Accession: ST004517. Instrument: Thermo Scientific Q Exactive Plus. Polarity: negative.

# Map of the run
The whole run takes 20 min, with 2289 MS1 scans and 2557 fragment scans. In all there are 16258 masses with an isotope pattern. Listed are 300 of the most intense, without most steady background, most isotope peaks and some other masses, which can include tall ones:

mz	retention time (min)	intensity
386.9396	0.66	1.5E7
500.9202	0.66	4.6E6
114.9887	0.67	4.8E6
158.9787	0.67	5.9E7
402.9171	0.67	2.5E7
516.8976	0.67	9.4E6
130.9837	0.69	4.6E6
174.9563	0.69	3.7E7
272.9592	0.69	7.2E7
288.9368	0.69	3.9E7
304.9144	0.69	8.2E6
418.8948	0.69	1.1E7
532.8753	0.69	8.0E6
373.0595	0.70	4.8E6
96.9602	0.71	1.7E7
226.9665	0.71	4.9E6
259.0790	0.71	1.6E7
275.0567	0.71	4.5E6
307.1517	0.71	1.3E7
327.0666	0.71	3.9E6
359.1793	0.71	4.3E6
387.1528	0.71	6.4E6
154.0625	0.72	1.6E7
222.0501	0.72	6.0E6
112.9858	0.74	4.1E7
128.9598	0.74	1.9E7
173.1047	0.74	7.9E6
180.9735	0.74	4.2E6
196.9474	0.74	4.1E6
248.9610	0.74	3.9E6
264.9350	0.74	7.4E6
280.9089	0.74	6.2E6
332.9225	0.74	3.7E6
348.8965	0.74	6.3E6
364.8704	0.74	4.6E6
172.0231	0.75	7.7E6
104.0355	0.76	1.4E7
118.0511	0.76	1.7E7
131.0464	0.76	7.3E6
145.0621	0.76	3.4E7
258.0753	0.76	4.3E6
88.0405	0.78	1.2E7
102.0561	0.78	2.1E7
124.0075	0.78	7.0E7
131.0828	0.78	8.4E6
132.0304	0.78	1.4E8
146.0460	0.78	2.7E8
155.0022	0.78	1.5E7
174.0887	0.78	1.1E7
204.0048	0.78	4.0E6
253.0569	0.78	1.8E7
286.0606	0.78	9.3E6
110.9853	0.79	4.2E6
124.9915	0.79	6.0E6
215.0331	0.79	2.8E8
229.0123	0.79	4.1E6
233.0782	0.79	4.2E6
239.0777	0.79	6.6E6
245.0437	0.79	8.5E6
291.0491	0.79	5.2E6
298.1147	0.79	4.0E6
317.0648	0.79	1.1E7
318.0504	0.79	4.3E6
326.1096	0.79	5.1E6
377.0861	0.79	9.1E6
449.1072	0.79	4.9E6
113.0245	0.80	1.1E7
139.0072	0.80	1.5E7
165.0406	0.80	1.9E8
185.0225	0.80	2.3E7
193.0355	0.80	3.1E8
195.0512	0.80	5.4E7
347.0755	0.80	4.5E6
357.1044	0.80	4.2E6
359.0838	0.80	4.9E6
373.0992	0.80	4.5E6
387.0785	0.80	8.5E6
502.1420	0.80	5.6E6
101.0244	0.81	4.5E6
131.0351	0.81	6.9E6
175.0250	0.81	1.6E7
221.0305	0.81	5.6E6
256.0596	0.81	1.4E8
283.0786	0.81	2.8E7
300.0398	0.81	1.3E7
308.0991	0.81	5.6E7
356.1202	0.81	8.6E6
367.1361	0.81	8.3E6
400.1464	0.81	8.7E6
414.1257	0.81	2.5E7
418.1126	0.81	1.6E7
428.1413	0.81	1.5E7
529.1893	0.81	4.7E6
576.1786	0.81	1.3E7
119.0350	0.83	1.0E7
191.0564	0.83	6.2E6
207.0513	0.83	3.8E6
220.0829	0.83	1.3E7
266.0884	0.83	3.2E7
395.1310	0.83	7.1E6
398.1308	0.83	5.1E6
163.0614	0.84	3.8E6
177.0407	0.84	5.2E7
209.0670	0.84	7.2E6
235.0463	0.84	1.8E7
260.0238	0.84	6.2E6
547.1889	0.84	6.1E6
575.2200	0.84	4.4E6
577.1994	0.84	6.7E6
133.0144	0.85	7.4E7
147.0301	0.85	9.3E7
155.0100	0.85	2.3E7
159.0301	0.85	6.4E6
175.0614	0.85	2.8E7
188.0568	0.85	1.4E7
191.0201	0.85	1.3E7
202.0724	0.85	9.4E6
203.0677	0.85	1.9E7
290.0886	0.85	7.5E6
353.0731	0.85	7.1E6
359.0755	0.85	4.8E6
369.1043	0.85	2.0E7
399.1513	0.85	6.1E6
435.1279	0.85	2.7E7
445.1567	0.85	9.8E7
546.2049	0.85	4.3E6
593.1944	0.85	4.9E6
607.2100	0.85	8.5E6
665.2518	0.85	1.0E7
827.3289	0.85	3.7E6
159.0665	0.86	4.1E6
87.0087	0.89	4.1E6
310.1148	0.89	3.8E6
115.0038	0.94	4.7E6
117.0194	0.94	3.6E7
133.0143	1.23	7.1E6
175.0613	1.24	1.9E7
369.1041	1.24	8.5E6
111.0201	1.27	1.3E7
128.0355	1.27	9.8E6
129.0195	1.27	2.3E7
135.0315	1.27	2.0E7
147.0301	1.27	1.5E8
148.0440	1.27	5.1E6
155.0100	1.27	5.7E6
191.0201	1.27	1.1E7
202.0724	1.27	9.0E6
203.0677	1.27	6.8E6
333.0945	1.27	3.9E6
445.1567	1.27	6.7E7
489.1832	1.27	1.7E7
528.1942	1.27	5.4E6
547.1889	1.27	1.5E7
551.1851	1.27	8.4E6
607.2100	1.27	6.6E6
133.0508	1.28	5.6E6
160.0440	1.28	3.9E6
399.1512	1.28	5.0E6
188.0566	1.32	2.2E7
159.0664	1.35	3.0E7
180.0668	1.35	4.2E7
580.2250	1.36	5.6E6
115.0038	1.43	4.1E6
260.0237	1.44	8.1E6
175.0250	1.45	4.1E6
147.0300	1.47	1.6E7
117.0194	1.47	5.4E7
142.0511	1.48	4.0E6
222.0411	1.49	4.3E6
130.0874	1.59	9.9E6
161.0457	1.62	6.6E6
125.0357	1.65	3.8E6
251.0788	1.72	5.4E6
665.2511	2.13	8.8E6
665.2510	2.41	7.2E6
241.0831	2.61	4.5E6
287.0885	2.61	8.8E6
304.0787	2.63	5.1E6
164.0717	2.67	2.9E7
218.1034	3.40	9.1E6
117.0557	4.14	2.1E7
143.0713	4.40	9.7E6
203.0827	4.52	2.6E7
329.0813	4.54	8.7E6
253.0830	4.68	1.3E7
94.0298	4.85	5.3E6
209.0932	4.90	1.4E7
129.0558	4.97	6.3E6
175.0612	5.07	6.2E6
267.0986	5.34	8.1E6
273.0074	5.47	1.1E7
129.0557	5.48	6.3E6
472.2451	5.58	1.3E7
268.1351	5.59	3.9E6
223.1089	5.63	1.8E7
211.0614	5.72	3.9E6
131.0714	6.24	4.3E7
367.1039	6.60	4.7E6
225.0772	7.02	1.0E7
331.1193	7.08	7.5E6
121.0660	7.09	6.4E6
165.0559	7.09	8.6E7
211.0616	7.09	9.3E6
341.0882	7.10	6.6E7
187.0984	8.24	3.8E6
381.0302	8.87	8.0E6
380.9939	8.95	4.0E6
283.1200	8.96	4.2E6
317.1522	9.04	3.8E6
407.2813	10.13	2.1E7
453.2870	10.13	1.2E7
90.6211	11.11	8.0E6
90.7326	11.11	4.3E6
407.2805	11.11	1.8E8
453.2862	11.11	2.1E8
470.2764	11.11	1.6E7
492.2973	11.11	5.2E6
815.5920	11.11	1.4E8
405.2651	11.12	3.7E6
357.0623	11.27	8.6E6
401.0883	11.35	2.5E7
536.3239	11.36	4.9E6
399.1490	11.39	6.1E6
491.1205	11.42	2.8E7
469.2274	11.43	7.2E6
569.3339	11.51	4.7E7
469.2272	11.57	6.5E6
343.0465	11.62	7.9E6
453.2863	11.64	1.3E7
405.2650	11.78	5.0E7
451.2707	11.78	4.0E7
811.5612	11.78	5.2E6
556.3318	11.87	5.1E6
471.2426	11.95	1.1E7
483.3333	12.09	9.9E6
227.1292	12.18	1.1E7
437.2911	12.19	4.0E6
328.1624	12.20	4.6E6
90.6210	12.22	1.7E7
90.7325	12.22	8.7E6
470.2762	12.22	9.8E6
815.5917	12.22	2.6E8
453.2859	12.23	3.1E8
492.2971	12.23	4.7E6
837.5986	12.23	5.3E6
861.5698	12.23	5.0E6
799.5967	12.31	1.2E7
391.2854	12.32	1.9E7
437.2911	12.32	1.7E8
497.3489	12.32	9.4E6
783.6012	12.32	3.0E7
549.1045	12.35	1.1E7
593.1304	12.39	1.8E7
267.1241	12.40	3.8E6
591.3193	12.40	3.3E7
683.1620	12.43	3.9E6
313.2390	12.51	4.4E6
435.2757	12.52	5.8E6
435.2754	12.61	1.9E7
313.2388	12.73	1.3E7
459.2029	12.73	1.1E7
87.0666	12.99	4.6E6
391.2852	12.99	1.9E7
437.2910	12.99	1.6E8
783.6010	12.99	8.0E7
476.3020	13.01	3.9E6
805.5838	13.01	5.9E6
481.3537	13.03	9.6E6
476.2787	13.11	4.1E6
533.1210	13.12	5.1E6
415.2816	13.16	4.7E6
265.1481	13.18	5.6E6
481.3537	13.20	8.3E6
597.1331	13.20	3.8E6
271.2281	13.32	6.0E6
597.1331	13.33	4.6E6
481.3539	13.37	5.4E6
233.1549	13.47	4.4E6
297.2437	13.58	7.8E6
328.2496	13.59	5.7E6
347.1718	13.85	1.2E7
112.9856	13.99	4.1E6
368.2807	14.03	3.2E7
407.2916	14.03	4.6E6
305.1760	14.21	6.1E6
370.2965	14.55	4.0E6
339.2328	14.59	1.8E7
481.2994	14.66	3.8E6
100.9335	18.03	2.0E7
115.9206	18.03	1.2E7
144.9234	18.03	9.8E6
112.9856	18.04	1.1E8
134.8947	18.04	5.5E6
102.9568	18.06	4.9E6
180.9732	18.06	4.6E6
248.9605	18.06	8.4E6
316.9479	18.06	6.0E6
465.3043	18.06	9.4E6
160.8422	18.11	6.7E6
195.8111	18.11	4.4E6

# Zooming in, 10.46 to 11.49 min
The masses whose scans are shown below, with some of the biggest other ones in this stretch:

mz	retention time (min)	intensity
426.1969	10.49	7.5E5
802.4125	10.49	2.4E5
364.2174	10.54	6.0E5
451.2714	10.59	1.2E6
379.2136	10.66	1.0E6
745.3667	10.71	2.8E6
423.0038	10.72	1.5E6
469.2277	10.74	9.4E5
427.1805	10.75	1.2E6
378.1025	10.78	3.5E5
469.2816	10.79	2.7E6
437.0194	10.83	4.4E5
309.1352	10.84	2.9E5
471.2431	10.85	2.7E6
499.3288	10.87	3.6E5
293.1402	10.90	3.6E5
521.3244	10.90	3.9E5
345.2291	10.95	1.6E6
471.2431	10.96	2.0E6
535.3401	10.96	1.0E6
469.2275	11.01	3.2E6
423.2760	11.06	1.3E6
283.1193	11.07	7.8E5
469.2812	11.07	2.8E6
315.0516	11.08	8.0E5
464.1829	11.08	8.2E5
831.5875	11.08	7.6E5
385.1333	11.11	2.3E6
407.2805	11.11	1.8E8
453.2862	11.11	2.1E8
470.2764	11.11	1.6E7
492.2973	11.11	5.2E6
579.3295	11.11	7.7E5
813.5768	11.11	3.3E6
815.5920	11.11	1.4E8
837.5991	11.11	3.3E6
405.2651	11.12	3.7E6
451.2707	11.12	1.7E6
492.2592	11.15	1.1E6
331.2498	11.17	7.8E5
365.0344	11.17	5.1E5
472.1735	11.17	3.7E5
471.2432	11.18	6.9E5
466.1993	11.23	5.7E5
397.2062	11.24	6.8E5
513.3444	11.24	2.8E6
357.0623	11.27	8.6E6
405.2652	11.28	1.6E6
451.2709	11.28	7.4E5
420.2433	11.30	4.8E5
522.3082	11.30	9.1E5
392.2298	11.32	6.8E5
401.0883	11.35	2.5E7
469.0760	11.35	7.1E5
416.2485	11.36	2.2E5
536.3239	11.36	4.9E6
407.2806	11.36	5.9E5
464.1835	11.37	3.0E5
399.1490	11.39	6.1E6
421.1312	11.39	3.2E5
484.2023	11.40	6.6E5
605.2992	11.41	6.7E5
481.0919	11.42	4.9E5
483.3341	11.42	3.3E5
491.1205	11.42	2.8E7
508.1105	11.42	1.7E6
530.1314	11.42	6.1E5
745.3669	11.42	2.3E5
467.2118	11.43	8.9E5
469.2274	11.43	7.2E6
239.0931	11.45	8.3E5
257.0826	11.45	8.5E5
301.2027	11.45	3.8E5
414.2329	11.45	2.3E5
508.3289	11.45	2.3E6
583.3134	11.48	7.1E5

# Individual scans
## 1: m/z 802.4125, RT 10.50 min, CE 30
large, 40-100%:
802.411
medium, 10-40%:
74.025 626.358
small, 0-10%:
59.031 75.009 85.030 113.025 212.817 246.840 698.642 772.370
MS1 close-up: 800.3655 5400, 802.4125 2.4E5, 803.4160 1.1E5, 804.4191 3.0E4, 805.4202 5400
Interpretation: Unknown.

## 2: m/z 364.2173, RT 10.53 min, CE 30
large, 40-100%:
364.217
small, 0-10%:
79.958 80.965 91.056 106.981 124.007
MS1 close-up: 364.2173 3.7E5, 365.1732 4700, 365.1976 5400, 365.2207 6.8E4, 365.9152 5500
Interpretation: Assigned product ions: 124.007 C2H6NO3S-, 106.981 C2H3O3S-. Likely formula C17H35NO5S ([M-H]-, ion C17H34NO5S-). (p = 0.71)

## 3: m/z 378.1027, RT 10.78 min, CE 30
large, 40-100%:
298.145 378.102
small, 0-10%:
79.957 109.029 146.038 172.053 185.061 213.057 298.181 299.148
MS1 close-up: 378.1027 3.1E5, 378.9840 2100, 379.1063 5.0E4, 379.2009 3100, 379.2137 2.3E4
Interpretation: Likely formula C18H21NO6S ([M-H]-, ion C18H20NO6S-). (p = 0.97)

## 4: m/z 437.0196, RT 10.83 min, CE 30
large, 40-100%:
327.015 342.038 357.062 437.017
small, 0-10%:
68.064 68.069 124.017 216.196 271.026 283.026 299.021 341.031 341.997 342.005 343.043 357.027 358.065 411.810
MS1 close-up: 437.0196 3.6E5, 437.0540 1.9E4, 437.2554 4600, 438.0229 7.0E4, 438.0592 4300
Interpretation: Likely formula C18H14O11S ([M-H]-, ion C18H13O11S-). (p = 0.87)

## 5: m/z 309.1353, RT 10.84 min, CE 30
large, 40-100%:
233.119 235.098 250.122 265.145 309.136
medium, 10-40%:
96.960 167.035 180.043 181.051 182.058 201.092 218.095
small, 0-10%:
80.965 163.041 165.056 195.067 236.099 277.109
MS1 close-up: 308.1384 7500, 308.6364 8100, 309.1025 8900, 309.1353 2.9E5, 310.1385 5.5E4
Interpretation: Assigned product ions: 265.145 C15H21O4-, 235.098 C13H15O4-, 233.119 C14H17O3-, 167.035 C8H7O4-. Tentative composition C16H21O6-. (p = 0.81)

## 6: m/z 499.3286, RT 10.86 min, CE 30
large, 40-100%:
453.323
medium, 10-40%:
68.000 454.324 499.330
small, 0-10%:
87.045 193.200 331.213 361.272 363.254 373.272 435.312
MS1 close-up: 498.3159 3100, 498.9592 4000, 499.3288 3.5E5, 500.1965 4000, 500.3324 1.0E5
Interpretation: Peaks explained: 453.323 C26H45O6-, 435.312 C26H43O5-, 363.254 C22H35O4-. Ion formula C27H47O8-; adduct and structure open. (p = 0.99)

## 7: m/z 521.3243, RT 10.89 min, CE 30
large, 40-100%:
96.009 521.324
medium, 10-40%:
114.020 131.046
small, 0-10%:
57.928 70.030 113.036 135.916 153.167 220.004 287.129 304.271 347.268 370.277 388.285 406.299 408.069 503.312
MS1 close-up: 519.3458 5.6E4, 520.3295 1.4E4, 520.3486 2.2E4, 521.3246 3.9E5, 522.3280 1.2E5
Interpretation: Level 3: C28H46N2O7 | [M-H]- | Asn-CA or isomer | CC(CCC(=O)NC(CC(N)=O)C(=O)O)C1CCC2C3C(O)CC4CC(O)CCC4(C)C3CC(O)C12C

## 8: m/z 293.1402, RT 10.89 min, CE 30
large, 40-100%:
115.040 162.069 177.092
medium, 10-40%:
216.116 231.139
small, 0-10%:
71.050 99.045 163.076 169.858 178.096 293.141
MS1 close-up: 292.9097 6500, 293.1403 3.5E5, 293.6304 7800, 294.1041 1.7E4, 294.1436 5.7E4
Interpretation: Ion formula C16H21O5-; adduct and structure open. (p = 1.00)

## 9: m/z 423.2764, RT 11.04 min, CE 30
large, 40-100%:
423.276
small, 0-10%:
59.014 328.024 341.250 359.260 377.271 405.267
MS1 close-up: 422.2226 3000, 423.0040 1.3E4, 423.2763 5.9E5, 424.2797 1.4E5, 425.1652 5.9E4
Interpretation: Assigned product ions: 377.271 C23H37O4-, 359.260 C23H35O3-, 341.250 C23H33O2-, 59.014 C2H3O2-. Ion formula C24H39O6-; adduct and structure open. (p = 1.00)

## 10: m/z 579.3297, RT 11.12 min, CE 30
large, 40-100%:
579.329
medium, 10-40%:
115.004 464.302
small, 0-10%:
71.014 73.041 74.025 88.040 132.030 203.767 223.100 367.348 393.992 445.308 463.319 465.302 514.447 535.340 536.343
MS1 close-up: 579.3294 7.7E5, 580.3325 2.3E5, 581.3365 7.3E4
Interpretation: Ion formula C30H47N2O9-; adduct and structure open. (p = 0.99) Class: Steroids and steroid derivatives.

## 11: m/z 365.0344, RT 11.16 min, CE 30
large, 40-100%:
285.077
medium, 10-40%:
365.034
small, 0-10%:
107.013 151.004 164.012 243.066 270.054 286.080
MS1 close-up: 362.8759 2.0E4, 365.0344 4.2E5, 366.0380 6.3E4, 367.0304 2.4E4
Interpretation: Formula candidates: C16H13O8S-, score 0.77. Top candidate: [M-H]- of C16H14O8S. Neutral losses: SO3 to 285.077.

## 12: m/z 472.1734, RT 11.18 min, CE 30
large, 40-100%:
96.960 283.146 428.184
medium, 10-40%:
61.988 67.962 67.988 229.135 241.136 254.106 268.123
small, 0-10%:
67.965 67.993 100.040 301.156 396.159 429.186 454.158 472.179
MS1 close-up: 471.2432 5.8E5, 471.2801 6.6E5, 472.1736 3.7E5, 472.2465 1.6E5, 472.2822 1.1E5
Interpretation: Neutral losses: CO2 to 428.184.

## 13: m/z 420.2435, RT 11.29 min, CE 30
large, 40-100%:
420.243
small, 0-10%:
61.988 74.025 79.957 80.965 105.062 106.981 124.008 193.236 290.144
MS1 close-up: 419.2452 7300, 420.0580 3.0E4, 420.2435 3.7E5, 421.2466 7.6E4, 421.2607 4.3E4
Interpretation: Assigned ions: 290.144 C13H24NO4S-, 106.981 C2H3O3S-. Ion formula C20H38NO6S-; adduct and structure open. (p = 0.98)

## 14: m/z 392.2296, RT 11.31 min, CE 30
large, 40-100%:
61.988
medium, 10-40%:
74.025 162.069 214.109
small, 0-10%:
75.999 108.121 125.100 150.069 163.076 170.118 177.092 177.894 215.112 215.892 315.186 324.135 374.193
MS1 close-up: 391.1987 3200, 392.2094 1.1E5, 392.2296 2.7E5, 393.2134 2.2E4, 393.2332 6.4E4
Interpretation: Assigned ions: 214.109 C10H16NO4-, 177.092 C11H13O2-, 74.025 C2H4NO2-. Precursor ion composition C18H34NO8-; no structure assigned.

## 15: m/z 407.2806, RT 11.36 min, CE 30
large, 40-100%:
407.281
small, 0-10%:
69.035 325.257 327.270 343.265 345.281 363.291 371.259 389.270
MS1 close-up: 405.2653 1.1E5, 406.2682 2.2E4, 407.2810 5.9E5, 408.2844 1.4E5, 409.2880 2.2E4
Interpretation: Ion formula C24H39O5-; adduct and structure open. (p = 0.99) Class: Steroids and steroid derivatives. May be an in-source fragment.

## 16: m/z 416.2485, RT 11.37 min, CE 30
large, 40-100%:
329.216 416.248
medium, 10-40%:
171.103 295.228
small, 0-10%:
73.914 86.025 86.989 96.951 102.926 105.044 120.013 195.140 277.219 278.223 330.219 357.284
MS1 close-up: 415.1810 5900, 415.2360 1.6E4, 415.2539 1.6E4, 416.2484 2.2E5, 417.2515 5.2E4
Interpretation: Fragments: 329.216 C18H33O3S-, 295.228 C18H31O3-, 195.140 C12H19O2-, 171.103 C9H15O3-, 120.013 C3H6NO2S-, 86.025 C3H4NO2-. Likely formula C21H39NO5S ([M-H]-, ion C21H38NO5S-). (p = 0.99) Class: Fatty Acyls.

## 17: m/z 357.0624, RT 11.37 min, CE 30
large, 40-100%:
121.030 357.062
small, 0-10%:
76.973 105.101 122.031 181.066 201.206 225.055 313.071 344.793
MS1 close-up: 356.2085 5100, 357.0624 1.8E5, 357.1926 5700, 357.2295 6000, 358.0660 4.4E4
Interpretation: Peaks explained: 313.071 C17H13O6-, 225.055 C14H9O3-, 181.066 C13H9O-, 121.030 C7H5O2-. Likely formula C18H14O8 ([M-H]-, ion C18H13O8-). (p = 0.98)

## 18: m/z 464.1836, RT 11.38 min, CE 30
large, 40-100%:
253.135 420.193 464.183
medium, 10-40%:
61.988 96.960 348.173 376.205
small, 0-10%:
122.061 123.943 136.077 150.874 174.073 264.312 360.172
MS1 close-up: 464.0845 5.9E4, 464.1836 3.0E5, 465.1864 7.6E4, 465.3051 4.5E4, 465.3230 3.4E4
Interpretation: Assigned ions: 420.193 C24H26N3O4-, 360.172 C22H22N3O2-, 253.135 C16H17N2O-. Ion formula C25H26N3O6-; adduct and structure open. (p = 0.99) Class: Tetrapyrroles and derivatives.

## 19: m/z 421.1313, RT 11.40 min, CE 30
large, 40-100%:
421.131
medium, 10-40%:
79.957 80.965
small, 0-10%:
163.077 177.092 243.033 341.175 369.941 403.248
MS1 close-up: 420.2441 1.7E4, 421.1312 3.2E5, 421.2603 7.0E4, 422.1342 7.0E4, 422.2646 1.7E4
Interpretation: Likely formula C19H28O7S ([M+Na-2H]-, ion C19H26NaO7S-). This ion alone may not settle the call. (p = 0.92)

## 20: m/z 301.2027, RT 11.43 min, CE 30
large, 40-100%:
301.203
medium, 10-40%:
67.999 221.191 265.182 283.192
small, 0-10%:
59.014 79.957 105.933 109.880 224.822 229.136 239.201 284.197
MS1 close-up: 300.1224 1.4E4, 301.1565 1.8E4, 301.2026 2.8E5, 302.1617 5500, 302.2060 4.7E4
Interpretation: Assigned product ions: 283.192 C16H27O4-, 265.182 C16H25O3-, 239.201 C15H27O2-, 221.191 C15H25O-, 59.014 C2H3O2-. [M-H]- of C16H30O5; a weak lead is xi-8-Hydroxyhexadecanedioic acid, O=C(O)CCCCCCCC(O)CCCCCCC(=O)O or something close to it. (p = 0.51). Class: Fatty Acyls.
Ranked candidates for C16H30O5 [M-H]-: xi-8-Hydroxyhexadecanedioic acid, O=C(O)CCCCCCCC(O)CCCCCCC(=O)O, p=0.34 | xi-7-Hydroxyhexadecanedioic acid, O=C(O)CCCCCCCCC(O)CCCCCC(=O)O, p=0.08 | 5-hydroxyhexadecanedioic acid, O=C(O)CCCCCCCCCCC(O)CCCC(=O)O, p=0.05 | other, p=0.53

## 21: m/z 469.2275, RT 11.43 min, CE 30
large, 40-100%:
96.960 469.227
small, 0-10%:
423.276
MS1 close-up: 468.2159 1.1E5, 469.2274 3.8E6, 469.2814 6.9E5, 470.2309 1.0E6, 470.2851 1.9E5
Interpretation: Likely formula C24H38O7S ([M-H]-, ion C24H37O7S-). (p = 0.71) Class: Steroids and steroid derivatives.

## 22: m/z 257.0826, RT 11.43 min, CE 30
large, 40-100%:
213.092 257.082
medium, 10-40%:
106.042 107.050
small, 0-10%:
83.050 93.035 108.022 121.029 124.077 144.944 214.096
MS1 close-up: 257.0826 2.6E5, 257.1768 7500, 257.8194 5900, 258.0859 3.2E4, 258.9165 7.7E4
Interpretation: Peaks explained: 213.092 C14H13O2-, 107.050 C7H7O-. Likely formula C15H14O4 ([M-H]-, ion C15H13O4-). (p = 1.00) Class: Stilbenes.

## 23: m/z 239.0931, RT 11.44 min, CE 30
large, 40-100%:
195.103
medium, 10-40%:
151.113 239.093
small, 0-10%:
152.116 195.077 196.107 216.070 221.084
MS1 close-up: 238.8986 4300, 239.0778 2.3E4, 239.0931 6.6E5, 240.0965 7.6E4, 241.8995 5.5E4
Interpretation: Fragments: 195.103 C11H15O3-, 151.113 C10H15O-. [M-H]- of C12H16O5; best candidate, uncertain: CMPF, CCCc1oc(CCC(=O)O)c(C(=O)O)c1C. (p = 0.52).
Ranked candidates for C12H16O5 [M-H]-: CMPF, CCCc1oc(CCC(=O)O)c(C(=O)O)c1C, p=0.52 | 2-carboxyethyl-5-furanpentanoic acid, O=C(O)CCCCc1ccc(CCC(=O)O)o1, p=0.08 | 5-(2-carboxyethyl)-3-methyl-4-propylfuran-2-carboxylic acid, CCCc1c(CCC(=O)O)oc(C(=O)O)c1C, p=0.04 | 2-(1-carboxyethyl)-4-methyl-5-propylfuran-3-carboxylic acid, CCCc1oc(C(C)C(=O)O)c(C(=O)O)c1C, p=0.04 | other, p=0.32

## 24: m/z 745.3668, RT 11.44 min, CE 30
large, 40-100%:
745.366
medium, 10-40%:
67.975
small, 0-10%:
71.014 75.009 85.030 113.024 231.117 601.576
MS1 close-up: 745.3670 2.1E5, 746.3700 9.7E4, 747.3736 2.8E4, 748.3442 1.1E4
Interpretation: Unassigned.

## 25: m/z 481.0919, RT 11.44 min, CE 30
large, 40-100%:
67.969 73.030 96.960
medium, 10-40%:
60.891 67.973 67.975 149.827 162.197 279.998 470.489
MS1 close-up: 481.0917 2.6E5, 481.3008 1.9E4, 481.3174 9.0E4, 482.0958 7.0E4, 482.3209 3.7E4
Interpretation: Likely inorganic or metal-containing ion. (p = 0.80)

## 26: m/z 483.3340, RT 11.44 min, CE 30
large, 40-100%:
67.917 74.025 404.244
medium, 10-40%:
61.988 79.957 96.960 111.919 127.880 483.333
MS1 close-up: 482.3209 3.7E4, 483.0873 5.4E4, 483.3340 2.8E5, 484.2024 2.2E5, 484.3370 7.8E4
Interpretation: Tentative composition C27H47O7-. This scan alone may not settle the call. Much of the strong signal is not assigned to this ion.

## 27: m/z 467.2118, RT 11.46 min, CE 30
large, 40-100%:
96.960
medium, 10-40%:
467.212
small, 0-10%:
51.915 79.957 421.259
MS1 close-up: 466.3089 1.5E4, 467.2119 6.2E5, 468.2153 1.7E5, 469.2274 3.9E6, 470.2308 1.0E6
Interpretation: Likely formula C24H36O7S ([M-H]-, ion C24H35O7S-). (p = 0.81) Class: Steroids and steroid derivatives.

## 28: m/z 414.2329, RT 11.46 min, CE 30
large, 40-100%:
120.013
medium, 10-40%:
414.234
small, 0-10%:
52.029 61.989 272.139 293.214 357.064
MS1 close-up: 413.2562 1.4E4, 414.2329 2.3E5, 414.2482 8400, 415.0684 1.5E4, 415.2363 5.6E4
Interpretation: Likely formula C21H37NO5S ([M-H]-, ion C21H36NO5S-). (p = 0.96)

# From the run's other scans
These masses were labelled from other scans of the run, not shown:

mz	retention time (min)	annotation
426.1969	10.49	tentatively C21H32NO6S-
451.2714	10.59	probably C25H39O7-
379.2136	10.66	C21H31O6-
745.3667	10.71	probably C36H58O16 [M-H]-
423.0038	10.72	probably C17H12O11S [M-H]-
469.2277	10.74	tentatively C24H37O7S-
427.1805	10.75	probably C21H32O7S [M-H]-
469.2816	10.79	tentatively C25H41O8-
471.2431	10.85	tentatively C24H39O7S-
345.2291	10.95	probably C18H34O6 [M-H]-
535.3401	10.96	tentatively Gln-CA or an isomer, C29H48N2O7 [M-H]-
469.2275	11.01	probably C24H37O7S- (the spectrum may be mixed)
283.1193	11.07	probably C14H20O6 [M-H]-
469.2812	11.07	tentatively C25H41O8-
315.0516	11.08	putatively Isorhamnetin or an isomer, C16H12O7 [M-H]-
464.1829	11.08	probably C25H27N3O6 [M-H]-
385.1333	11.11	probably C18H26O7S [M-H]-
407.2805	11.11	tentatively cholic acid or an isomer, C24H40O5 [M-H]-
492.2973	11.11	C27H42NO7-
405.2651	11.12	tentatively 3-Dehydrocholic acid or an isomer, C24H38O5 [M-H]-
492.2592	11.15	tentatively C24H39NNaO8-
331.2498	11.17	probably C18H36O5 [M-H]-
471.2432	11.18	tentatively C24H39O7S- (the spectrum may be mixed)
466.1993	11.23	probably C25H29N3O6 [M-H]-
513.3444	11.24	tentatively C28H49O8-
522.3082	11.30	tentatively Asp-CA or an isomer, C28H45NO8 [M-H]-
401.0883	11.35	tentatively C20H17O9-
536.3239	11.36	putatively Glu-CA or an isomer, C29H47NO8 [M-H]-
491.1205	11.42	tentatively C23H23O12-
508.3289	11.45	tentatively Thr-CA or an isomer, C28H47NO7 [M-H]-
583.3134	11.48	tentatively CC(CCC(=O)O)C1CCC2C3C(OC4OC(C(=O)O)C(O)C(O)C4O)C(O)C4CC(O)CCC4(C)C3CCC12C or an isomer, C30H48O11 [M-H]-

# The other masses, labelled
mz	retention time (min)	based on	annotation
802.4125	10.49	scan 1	unlabelled
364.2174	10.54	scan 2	probably C17H35NO5S [M-H]-
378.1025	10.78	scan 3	probably C18H21NO6S [M-H]-
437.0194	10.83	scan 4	probably C18H14O11S [M-H]-
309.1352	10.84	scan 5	tentatively C16H21O6-
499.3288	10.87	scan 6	C27H47O8-
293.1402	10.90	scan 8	C16H21O5-
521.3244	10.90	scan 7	tentatively Asn-CA or an isomer, C28H46N2O7 [M-H]-
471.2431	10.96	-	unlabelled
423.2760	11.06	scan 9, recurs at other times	C24H39O6- (perhaps background, or a peak's tail)
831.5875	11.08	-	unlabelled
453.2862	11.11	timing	probably [M+HCOO]- of the molecule that gives 407.2805 (tentatively cholic acid or an isomer)
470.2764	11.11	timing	probably [M+NO3]- of the molecule that gives 407.2805 (tentatively cholic acid or an isomer)
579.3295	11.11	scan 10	C30H47N2O9-
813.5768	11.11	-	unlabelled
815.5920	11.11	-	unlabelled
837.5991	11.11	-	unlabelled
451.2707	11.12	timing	probably [M+HCOO]- of the molecule that gives 405.2651 (tentatively 3-Dehydrocholic acid or an isomer)
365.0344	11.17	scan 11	unlabelled
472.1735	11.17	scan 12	unlabelled
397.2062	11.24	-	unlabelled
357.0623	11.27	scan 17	probably C18H14O8 [M-H]-
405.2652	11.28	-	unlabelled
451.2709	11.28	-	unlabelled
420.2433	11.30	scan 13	C20H38NO6S-
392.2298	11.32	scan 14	C18H34NO8-
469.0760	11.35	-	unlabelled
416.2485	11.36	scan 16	probably C21H39NO5S [M-H]-
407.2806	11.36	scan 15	C24H39O5-
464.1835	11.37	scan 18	C25H26N3O6-
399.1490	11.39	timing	probably [M-H]- of the molecule that gives 421.1312 (C19H28O7S)
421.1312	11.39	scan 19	probably C19H28O7S [M+Na-2H]-
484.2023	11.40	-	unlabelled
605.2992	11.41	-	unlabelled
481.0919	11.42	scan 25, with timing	probably [M+Cl]- of the molecule that gives 491.1205 (tentatively C22H22O10)
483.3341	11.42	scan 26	tentatively C27H47O7- (the spectrum may be mixed)
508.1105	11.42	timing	probably [M+NO3]- of the molecule that gives 491.1205 (tentatively C22H22O10)
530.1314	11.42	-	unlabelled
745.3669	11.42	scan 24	unlabelled
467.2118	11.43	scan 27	probably C24H36O7S [M-H]-
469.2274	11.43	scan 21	probably C24H38O7S [M-H]-
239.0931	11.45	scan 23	tentatively CMPF, C12H16O5 [M-H]-
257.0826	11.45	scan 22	probably C15H14O4 [M-H]-
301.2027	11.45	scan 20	tentatively xi-8-Hydroxyhexadecanedioic acid or an isomer, C16H30O5 [M-H]-
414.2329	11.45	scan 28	probably C21H37NO5S [M-H]-

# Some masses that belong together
- At 11.11 min, 3 masses probably come from one molecule, tentatively cholic acid or an isomer (C24H40O5): 407.2805 [M-H]-, 453.2862 [M+HCOO]- and 470.2764 [M+NO3]-.
- At 11.12 min, 2 masses probably come from one molecule, tentatively 3-Dehydrocholic acid or an isomer (C24H38O5): 405.2651 [M-H]- and 451.2707 [M+HCOO]-.
- At 11.39 min, 2 masses probably come from one molecule, C19H28O7S: 421.1312 [M+Na-2H]- and 399.1490 [M-H]-.
- At 11.42 min, 3 masses probably come from one molecule, C22H22O10: 491.1205 [M+HCOO]-, 481.0919 [M+Cl]- and 508.1105 [M+NO3]-.